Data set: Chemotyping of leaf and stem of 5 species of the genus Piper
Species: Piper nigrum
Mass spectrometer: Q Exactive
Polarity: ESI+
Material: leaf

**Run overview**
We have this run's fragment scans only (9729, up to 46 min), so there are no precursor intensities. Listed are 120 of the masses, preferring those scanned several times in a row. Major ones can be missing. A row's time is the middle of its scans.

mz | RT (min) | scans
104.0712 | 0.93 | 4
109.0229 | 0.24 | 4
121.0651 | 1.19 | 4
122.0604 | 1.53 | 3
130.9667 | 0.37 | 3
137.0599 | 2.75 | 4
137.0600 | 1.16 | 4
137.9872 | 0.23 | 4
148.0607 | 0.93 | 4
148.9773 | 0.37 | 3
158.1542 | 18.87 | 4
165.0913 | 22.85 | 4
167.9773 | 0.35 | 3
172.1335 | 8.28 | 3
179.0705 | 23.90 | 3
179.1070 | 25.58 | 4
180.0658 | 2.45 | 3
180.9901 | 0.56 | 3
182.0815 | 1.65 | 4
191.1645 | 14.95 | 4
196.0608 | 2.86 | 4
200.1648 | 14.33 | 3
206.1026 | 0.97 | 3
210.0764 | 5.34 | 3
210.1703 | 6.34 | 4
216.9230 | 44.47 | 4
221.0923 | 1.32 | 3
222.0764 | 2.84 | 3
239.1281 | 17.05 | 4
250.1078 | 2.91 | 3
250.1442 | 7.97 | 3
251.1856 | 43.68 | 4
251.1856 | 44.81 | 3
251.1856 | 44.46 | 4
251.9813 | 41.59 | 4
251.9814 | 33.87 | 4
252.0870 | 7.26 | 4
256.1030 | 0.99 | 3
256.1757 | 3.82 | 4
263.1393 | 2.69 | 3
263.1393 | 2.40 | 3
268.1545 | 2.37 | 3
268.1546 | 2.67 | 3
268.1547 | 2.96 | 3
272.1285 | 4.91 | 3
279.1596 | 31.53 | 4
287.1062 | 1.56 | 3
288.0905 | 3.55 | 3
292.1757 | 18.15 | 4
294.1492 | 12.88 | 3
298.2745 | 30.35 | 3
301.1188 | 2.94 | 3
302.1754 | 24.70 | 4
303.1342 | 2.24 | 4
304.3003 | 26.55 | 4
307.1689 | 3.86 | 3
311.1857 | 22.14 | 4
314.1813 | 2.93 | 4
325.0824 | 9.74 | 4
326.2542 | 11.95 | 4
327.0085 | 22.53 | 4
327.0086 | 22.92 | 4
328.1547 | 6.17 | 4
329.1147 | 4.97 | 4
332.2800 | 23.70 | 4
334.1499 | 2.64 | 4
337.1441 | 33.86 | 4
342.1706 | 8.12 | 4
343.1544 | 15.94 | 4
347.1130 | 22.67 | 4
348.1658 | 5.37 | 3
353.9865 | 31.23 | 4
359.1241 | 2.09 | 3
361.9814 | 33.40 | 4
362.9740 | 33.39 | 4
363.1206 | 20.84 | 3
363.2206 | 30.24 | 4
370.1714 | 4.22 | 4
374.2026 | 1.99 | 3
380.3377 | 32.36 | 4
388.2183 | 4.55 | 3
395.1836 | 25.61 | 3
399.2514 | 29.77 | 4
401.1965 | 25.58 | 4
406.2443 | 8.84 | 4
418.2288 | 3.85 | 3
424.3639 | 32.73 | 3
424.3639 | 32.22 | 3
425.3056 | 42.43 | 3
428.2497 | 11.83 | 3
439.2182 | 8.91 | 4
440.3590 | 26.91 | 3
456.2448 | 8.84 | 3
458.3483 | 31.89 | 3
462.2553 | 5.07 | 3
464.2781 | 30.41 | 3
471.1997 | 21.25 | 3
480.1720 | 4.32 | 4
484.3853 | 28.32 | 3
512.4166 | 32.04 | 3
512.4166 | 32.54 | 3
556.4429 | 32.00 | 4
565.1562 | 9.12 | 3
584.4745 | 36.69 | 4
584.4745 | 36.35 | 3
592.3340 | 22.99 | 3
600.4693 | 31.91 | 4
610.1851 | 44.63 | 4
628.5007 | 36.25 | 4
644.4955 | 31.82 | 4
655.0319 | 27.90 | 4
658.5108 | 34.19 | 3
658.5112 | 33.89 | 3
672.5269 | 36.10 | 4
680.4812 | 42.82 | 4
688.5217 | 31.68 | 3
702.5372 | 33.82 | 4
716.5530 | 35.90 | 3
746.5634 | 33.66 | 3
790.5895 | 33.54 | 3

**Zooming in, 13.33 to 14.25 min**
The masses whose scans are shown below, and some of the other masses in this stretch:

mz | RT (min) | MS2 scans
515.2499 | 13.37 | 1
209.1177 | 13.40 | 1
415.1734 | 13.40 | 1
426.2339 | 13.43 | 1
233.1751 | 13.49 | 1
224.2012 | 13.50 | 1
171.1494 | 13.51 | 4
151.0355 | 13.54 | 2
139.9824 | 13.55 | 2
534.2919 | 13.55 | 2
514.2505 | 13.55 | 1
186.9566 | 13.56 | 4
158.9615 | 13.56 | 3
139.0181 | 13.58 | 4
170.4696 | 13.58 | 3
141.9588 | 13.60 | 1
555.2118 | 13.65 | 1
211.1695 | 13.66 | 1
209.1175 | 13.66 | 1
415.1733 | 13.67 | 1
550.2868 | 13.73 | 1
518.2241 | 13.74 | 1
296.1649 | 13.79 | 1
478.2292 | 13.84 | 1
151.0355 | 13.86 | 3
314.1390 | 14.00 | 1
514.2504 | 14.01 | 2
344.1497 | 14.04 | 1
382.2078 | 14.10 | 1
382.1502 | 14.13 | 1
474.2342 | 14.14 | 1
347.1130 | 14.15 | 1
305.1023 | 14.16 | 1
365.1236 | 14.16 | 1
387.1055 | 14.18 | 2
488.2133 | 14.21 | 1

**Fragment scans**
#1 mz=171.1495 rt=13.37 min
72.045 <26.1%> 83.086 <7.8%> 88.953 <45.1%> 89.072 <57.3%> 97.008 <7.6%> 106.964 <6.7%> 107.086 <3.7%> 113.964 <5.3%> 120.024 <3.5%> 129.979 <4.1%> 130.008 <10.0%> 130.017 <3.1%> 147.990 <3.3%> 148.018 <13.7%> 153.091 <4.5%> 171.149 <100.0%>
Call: Tentatively 3-Cyclohexyl-1,1-dimethylurea, CN(C)C(=O)NC1CCCCC1 (C9H18N2O, [M+H]+). Confidence 0.52.
Annotated peaks: 72.045 C3H6NO+ loss of C6H13N; 83.086 C6H11+ loss of C3H8N2O; 89.072 C3H9N2O+ loss of C6H10; 107.086 C8H11+; 171.149 C9H19N2O+ precursor
Candidates for C9H18N2O [M+H]+, with the chance of each: 0.52 3-Cyclohexyl-1,1-dimethylurea, CN(C)C(=O)NC1CCCCC1; 0.48 something else

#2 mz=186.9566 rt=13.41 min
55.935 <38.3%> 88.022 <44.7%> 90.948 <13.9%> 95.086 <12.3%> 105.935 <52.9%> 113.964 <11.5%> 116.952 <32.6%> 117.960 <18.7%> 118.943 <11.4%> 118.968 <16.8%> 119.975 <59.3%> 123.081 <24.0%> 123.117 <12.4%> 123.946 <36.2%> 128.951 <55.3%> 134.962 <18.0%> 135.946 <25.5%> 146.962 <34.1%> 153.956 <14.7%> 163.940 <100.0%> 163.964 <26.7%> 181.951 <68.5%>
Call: Likely inorganic or metal-containing ion. Confidence 0.80.

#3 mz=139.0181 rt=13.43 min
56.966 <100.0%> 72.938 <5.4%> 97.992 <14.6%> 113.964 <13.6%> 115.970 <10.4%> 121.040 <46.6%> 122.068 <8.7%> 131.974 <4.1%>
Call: Probably not a sample metabolite as such: calcium adduct ion, CaC4H7N2O+. Confidence 0.92.

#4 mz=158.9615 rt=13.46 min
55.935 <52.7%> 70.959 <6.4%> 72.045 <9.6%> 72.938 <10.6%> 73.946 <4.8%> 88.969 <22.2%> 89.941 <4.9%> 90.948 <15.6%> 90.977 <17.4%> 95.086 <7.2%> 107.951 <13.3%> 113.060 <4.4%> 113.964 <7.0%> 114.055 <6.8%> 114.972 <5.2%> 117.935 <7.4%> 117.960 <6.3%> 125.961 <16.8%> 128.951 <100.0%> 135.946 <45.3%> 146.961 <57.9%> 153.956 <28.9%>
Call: Likely salt cluster ion. Confidence 0.80.

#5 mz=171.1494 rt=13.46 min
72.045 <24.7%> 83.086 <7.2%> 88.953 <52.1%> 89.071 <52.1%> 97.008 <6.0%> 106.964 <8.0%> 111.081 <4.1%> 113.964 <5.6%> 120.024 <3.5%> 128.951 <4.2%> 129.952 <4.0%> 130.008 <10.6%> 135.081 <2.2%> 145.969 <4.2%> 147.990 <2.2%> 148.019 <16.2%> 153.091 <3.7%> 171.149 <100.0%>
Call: Tentatively 3-Cyclohexyl-1,1-dimethylurea, CN(C)C(=O)NC1CCCCC1 (C9H18N2O, [M+H]+).

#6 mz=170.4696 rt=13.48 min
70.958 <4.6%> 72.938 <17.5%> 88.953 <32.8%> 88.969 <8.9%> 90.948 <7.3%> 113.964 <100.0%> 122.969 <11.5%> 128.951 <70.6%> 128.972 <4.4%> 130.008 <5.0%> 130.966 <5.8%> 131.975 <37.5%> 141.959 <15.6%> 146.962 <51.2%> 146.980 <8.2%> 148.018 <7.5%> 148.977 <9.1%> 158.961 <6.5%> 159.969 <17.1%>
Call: Likely inorganic or metal-containing ion. Confidence 0.80.

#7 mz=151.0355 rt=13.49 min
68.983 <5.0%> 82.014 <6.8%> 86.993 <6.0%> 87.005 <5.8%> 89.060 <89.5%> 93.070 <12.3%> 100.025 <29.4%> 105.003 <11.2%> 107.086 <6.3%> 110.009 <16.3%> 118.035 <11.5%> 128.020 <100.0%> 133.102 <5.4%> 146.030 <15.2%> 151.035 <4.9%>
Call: Probably not a sample metabolite as such: magnesium adduct ion, MgC5H7N2O2+. Confidence 0.60.

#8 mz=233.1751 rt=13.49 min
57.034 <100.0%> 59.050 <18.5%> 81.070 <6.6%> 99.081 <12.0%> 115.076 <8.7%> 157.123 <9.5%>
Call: Ion formula C12H25O4+; adduct and structure open. Confidence 0.98.
Annotated peaks: 57.034 C3H5O+ loss of C9H20O3; 59.050 C3H7O+ loss of C9H18O3; 81.070 C6H9+; 99.081 C6H11O+ loss of C6H14O3; 115.076 C6H11O2+ loss of C6H14O2; 157.123 C9H17O2+ loss of C3H8O2
Candidates, with the chance of each: 0.05 C=CCOCC(C)OCC(C)OCC(C)O as [M+H]+; 0.05 Tetrapropylene glycol, CC(O)COC(C)COC(C)COC(C)CO as [M+H-H2O]+; 0.90 something else

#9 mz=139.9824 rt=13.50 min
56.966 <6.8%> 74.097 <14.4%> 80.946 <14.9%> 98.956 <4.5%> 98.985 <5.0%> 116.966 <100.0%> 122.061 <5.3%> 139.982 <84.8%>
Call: Likely inorganic or metal-containing ion. Confidence 0.80.

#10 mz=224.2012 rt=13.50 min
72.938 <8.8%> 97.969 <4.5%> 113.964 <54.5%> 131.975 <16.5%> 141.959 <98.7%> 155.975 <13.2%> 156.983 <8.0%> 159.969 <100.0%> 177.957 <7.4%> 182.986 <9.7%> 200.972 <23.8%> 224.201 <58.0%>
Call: Likely inorganic or metal-containing ion. Confidence 0.80.

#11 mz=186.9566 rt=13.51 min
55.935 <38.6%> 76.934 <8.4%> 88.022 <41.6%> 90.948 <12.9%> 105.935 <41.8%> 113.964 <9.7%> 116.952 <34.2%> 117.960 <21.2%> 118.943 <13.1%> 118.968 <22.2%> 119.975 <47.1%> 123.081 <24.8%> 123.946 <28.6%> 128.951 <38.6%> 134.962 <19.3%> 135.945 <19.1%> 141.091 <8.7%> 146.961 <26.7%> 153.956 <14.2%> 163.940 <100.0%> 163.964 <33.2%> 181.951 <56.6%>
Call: Likely inorganic or metal-containing ion. Confidence 0.80.

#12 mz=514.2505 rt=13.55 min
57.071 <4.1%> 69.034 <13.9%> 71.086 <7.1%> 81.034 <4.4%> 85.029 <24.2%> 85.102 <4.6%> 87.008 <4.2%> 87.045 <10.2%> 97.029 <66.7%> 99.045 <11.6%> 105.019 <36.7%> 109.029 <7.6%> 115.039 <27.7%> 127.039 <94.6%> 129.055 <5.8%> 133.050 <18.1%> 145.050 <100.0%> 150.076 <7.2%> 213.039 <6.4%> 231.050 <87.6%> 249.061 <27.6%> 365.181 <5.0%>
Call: Ion C21H40NO13+, likely [M+NH4]+ of C21H36O13; structure open. Confidence 1.00.
Annotated peaks: 57.071 C4H9+; 69.034 C4H5O+; 71.086 C5H11+; 81.034 C5H5O+; 85.029 C4H5O2+; 85.102 C6H13+; 87.008 C3H3O3+; 87.045 C4H7O2+; 97.029 C5H5O2+; 99.045 C5H7O2+; 105.019 C3H5O4+; 109.029 C6H5O2+; 115.039 C5H7O3+; 127.039 C6H7O3+; 129.055 C6H9O3+; 133.050 C5H9O4+; 145.050 C6H9O4+; 150.076 C5H12NO4+; 213.039 C9H9O6+; 231.050 C9H11O7+; 249.061 C9H13O8+; 365.181 C16H29O9+ loss of C5H11NO4

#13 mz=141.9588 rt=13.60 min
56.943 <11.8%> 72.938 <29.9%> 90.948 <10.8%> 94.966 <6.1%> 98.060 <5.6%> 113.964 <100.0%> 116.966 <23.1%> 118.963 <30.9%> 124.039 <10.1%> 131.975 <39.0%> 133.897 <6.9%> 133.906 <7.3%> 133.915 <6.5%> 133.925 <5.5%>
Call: Likely inorganic or metal-containing ion. Confidence 0.80.

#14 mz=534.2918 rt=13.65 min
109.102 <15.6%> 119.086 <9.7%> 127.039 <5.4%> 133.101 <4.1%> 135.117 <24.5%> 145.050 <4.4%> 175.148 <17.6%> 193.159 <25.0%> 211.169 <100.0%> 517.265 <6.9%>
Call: Ion C25H44NO11+, likely [M+NH4]+ of C25H40O11; structure open. Confidence 1.00.
Annotated peaks: 109.102 C8H13+; 119.086 C9H11+; 127.039 C6H7O3+; 133.101 C10H13+; 135.117 C10H15+; 145.050 C6H9O4+; 175.148 C13H19+; 193.159 C13H21O+; 211.169 C13H23O2+; 517.265 C25H41O11+ loss of NH3
Candidates for C25H40O11 [M+NH4]+, with the chance of each: 0.29 CC1=CC(=O)CC(C)(C)C1CCC(C)OC1OC(CO)C(O)C(OC(=O)CC(C)(O)CC(=O)O)C1O; 0.71 something else

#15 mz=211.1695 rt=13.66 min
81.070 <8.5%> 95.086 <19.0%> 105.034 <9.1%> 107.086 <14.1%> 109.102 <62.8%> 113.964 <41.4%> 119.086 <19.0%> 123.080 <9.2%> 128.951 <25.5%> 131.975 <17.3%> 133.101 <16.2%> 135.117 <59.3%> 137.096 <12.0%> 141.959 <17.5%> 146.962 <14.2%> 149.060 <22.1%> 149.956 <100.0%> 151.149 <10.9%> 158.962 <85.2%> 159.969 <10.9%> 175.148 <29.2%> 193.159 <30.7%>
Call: Ion C13H23O2+, likely [M+H]+ of C13H22O2; structure open. Some main peaks are unassigned, so the spectrum may be mixed.

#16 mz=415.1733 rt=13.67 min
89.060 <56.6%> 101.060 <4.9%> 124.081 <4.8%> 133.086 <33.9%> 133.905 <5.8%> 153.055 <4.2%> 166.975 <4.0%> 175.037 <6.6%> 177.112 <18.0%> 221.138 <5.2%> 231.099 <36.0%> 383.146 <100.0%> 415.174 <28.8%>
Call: Best ion formula, uncertain: C21H28NaO7+. Confidence 0.61.
Annotated peaks: 89.060 C4H9O2+; 101.060 C5H9O2+; 133.086 C6H13O3+; 153.055 C8H9O3+; 175.037 C8H8NaO3+; 177.112 C8H17O4+; 221.138 C10H21O5+ loss of C11H7NaO2; 231.099 C12H16NaO3+ loss of C9H12O4; 415.174 C21H28NaO7+ precursor

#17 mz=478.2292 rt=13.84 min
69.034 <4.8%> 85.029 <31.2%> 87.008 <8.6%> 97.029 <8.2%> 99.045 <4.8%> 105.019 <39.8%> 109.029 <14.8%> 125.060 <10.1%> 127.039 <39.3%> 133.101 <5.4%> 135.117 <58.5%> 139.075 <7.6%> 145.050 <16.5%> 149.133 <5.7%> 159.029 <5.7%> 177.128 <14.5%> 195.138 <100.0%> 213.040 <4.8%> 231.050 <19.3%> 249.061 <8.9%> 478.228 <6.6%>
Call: Ion C21H36NO11+, likely [M+NH4]+ of C21H32O11; structure open. Confidence 0.99.
Annotated peaks: 69.034 C4H5O+; 85.029 C4H5O2+; 87.008 C3H3O3+; 97.029 C5H5O2+; 99.045 C5H7O2+; 105.019 C3H5O4+; 109.029 C6H5O2+; 125.060 C7H9O2+; 127.039 C6H7O3+; 133.101 C10H13+; 135.117 C10H15+; 139.075 C8H11O2+; 145.050 C6H9O4+; 149.133 C11H17+; 159.029 C6H7O5+; 177.128 C12H17O+; 195.138 C12H19O2+; 213.040 C9H9O6+; 231.050 C9H11O7+; 249.061 C9H13O8+; 478.228 C21H36NO11+ precursor
Candidates for C21H32O11 [M+NH4]+, with the chance of each: 0.12 CCC=CCC1C(CC(=O)O)CCC1OC1OC(COC(=O)CC(=O)O)C(O)C(O)C1O (in silico); 0.88 something else

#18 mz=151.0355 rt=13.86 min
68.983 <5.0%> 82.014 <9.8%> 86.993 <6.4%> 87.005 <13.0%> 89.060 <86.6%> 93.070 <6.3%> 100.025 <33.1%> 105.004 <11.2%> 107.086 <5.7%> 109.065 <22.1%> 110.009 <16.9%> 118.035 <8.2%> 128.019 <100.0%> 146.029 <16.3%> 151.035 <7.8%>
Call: Probably not a sample metabolite as such: magnesium adduct ion, MgC5H7N2O2+. Confidence 0.60.

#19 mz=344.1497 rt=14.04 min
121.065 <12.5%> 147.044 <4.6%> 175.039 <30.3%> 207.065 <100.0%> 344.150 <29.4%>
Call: N-trans-Sinapoyltyramine, C19H21NO5, [M+H]+, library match (level 2). SMILES COc1cc(C=CC(=O)NCCc2ccc(O)cc2)cc(OC)c1O.
Annotated peaks: 121.065 C8H9O+ from *CCc1ccc(O)cc1; 147.044 C9H7O2+ coumaroyl acylium; 175.039 C10H7O3+ loss of C9H15NO2; 207.065 C11H11O4+ from *C(=O)C=Cc1cc(OC)c(O)c(OC)c1; 344.150 C19H22NO5+ precursor

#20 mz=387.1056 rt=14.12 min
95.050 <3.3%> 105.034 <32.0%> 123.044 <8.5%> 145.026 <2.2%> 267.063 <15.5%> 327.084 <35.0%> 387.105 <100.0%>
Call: Ion C18H20NaO8+, likely [M+Na]+ of C18H20O8; structure open. Confidence 0.98.
Annotated peaks: 95.050 C6H7O+; 105.034 C7H5O+; 123.044 C7H7O2+; 145.026 C7H6NaO2+; 267.063 C14H12NaO4+ loss of C4H8O4; 327.084 C16H16NaO6+ loss of C2H4O2; 387.105 C18H20NaO8+ precursor
Candidates for C18H20O8 [M+Na]+, with the chance of each: 0.19 CC(=O)OC1C=CC(O)C(O)(COC(=O)c2ccccc2)C1OC(C)=O; 0.07 CC(=O)OC1C=CC(OC(C)=O)C(O)(COC(=O)c2ccccc2)C1O; 0.03 CC(=O)OC1C=CC(O)C(OC(C)=O)C1(O)COC(=O)c1ccccc1 (in silico); 0.71 something else

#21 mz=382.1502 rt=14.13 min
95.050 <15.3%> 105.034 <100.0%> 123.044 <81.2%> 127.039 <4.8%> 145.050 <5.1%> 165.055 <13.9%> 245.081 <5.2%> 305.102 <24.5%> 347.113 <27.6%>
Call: Appears at about the same time as scan 20, and together they fit one molecule, C18H20O8, as [M+Na]+ there and [M+NH4]+ here. So this ion is probably C18H24NO8+.
Annotated peaks: 95.050 C6H7O+; 105.034 C7H5O+; 123.044 C7H7O2+; 127.039 C6H7O3+; 145.050 C6H9O4+; 165.055 C9H9O3+; 245.081 C14H13O4+ loss of C4H11NO4; 305.102 C16H17O6+ loss of C2H7NO2; 347.113 C18H19O7+ loss of H2O + NH3

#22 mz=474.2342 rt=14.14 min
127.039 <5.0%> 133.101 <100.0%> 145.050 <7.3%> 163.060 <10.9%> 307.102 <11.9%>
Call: Best ion formula, uncertain: C22H36NO10+. Confidence 0.82.
Annotated peaks: 127.039 C6H7O3+; 133.101 C10H13+; 145.050 C6H9O4+; 163.060 C6H11O5+; 307.102 C12H19O9+ loss of C10H17NO

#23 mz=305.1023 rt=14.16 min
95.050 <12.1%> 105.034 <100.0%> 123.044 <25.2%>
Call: Ion formula C16H17O6+; adduct and structure open. Confidence 0.99. Likely class: Benzene and substituted derivatives.
Annotated peaks: 95.050 C6H7O+; 105.034 C7H5O+; 123.044 C7H7O2+ loss of C9H10O4
Candidates, with the chance of each: 0.08 cleistodiendiol, CC(=O)OC1C=CC(O)C(O)C1=COC(=O)c1ccccc1 as [M+H]+; 0.03 CC(=O)OC1C=CC(O)C(O)C1(O)COC(=O)c1ccccc1 as [M+H-H2O]+; 0.03 CC(=O)OC1C=CC(O)C(O)(COC(=O)c2ccccc2)C1O as [M+H-H2O]+; 0.86 something else

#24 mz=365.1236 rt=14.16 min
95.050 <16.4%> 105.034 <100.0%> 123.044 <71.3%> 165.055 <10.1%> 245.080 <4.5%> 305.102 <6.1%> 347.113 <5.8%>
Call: Appears at about the same time as scan 20, and the two masses fit one molecule, C18H20O8, as [M+Na]+ there and [M+H]+ here. That would make the ion C18H21O8+.
Annotated peaks: 95.050 C6H7O+; 105.034 C7H5O+; 123.044 C7H7O2+; 165.055 C9H9O3+; 245.080 C14H13O4+ loss of C4H8O4; 305.102 C16H17O6+ loss of C2H4O2; 347.113 C18H19O7+ loss of H2O
Candidates for C18H20O8 [M+H]+, with the chance of each: 0.12 CC(=O)OC1C=CC(O)C(O)(COC(=O)c2ccccc2)C1OC(C)=O; 0.88 something else

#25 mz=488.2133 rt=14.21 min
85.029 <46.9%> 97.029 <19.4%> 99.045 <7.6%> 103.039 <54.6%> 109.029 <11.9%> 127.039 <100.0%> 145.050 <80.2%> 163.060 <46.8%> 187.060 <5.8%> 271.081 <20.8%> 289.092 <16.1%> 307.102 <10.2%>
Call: Level 3: related to the [M+NH4]+ ion of 2-(hydroxymethyl)-6-[[3,4,5-trihydroxy-6-(4-prop-2-enylphenoxy)oxan-2-yl]methoxy]oxane-3,4,5-triol, C=CCc1ccc(OC2OC(COC3OC(CO)C(O)C(O)C3O)C(O)C(O)C2O)cc1, with +C (+12.0000 Da). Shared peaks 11, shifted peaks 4. That gives C22H30O11 ([M+NH4]+). The formula is firmer than the structure.
Annotated peaks: 85.029 C4H5O2+; 97.029 C5H5O2+; 99.045 C5H7O2+; 103.039 C4H7O3+; 109.029 C6H5O2+; 127.039 C6H7O3+; 145.050 C6H9O4+; 163.060 C6H11O5+; 271.081 C12H15O7+; 289.092 C12H17O8+ loss of C10H17NO3

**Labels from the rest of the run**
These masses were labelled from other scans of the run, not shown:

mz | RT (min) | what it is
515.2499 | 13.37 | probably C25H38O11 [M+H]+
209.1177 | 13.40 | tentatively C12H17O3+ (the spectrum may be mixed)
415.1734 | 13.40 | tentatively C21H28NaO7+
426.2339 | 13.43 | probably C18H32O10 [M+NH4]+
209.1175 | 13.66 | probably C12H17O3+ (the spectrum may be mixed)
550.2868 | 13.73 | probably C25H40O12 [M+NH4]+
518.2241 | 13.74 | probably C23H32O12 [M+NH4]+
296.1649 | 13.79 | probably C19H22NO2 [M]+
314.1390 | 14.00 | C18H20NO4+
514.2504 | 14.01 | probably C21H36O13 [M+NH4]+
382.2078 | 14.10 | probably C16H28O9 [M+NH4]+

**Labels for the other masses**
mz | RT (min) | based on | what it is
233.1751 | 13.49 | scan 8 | C12H25O4+
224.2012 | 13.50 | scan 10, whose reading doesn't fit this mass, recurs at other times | unknown (perhaps background, or a peak's tail)
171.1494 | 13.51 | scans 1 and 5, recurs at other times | tentatively 3-Cyclohexyl-1,1-dimethylurea, C9H18N2O [M+H]+ (perhaps background, or a peak's tail)
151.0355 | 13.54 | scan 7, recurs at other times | probably a magnesium adduct ion (perhaps background, or a peak's tail)
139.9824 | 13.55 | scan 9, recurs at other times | probably an inorganic or metal-containing ion (perhaps background, or a peak's tail)
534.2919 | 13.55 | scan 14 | probably C25H40O11 [M+NH4]+
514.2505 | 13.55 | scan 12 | probably C21H36O13 [M+NH4]+
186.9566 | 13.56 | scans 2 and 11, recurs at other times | probably an inorganic or metal-containing ion (perhaps background, or a peak's tail)
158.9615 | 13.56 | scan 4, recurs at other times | probably a salt cluster ion (perhaps background, or a peak's tail)
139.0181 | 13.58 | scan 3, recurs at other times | probably a calcium adduct ion (perhaps background, or a peak's tail)
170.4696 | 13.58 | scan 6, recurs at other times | probably an inorganic or metal-containing ion (perhaps background, or a peak's tail)
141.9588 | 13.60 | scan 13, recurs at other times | probably an inorganic or metal-containing ion (perhaps background, or a peak's tail)
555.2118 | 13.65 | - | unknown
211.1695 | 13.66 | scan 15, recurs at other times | probably C13H22O2 [M+H]+ (the spectrum may be mixed) (perhaps background, or a peak's tail)
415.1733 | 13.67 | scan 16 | tentatively C21H28NaO7+
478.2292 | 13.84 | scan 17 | probably C21H32O11 [M+NH4]+
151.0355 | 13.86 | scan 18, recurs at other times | probably a magnesium adduct ion (perhaps background, or a peak's tail)
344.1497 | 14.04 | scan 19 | putatively N-trans-Sinapoyltyramine, C19H21NO5 [M+H]+
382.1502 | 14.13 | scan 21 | probably C18H20O8 [M+NH4]+
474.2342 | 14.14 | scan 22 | tentatively C22H36NO10+
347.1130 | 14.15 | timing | probably [M+H-H2O]+ of the molecule that gives 382.1502 (C18H20O8)
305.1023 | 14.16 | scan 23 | C16H17O6+
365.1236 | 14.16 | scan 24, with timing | probably [M+H]+ of the molecule that gives 382.1502 (C18H20O8)
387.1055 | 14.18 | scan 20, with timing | probably [M+Na]+ of the molecule that gives 382.1502 (C18H20O8)
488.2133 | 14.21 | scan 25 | probably C22H30O11 [M+NH4]+

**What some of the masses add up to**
- At 14.13 min, 4 masses probably come from one molecule, C18H20O8: 382.1502 [M+NH4]+, 365.1236 [M+H]+, 387.1055 [M+Na]+ and 347.1130 [M+H-H2O]+.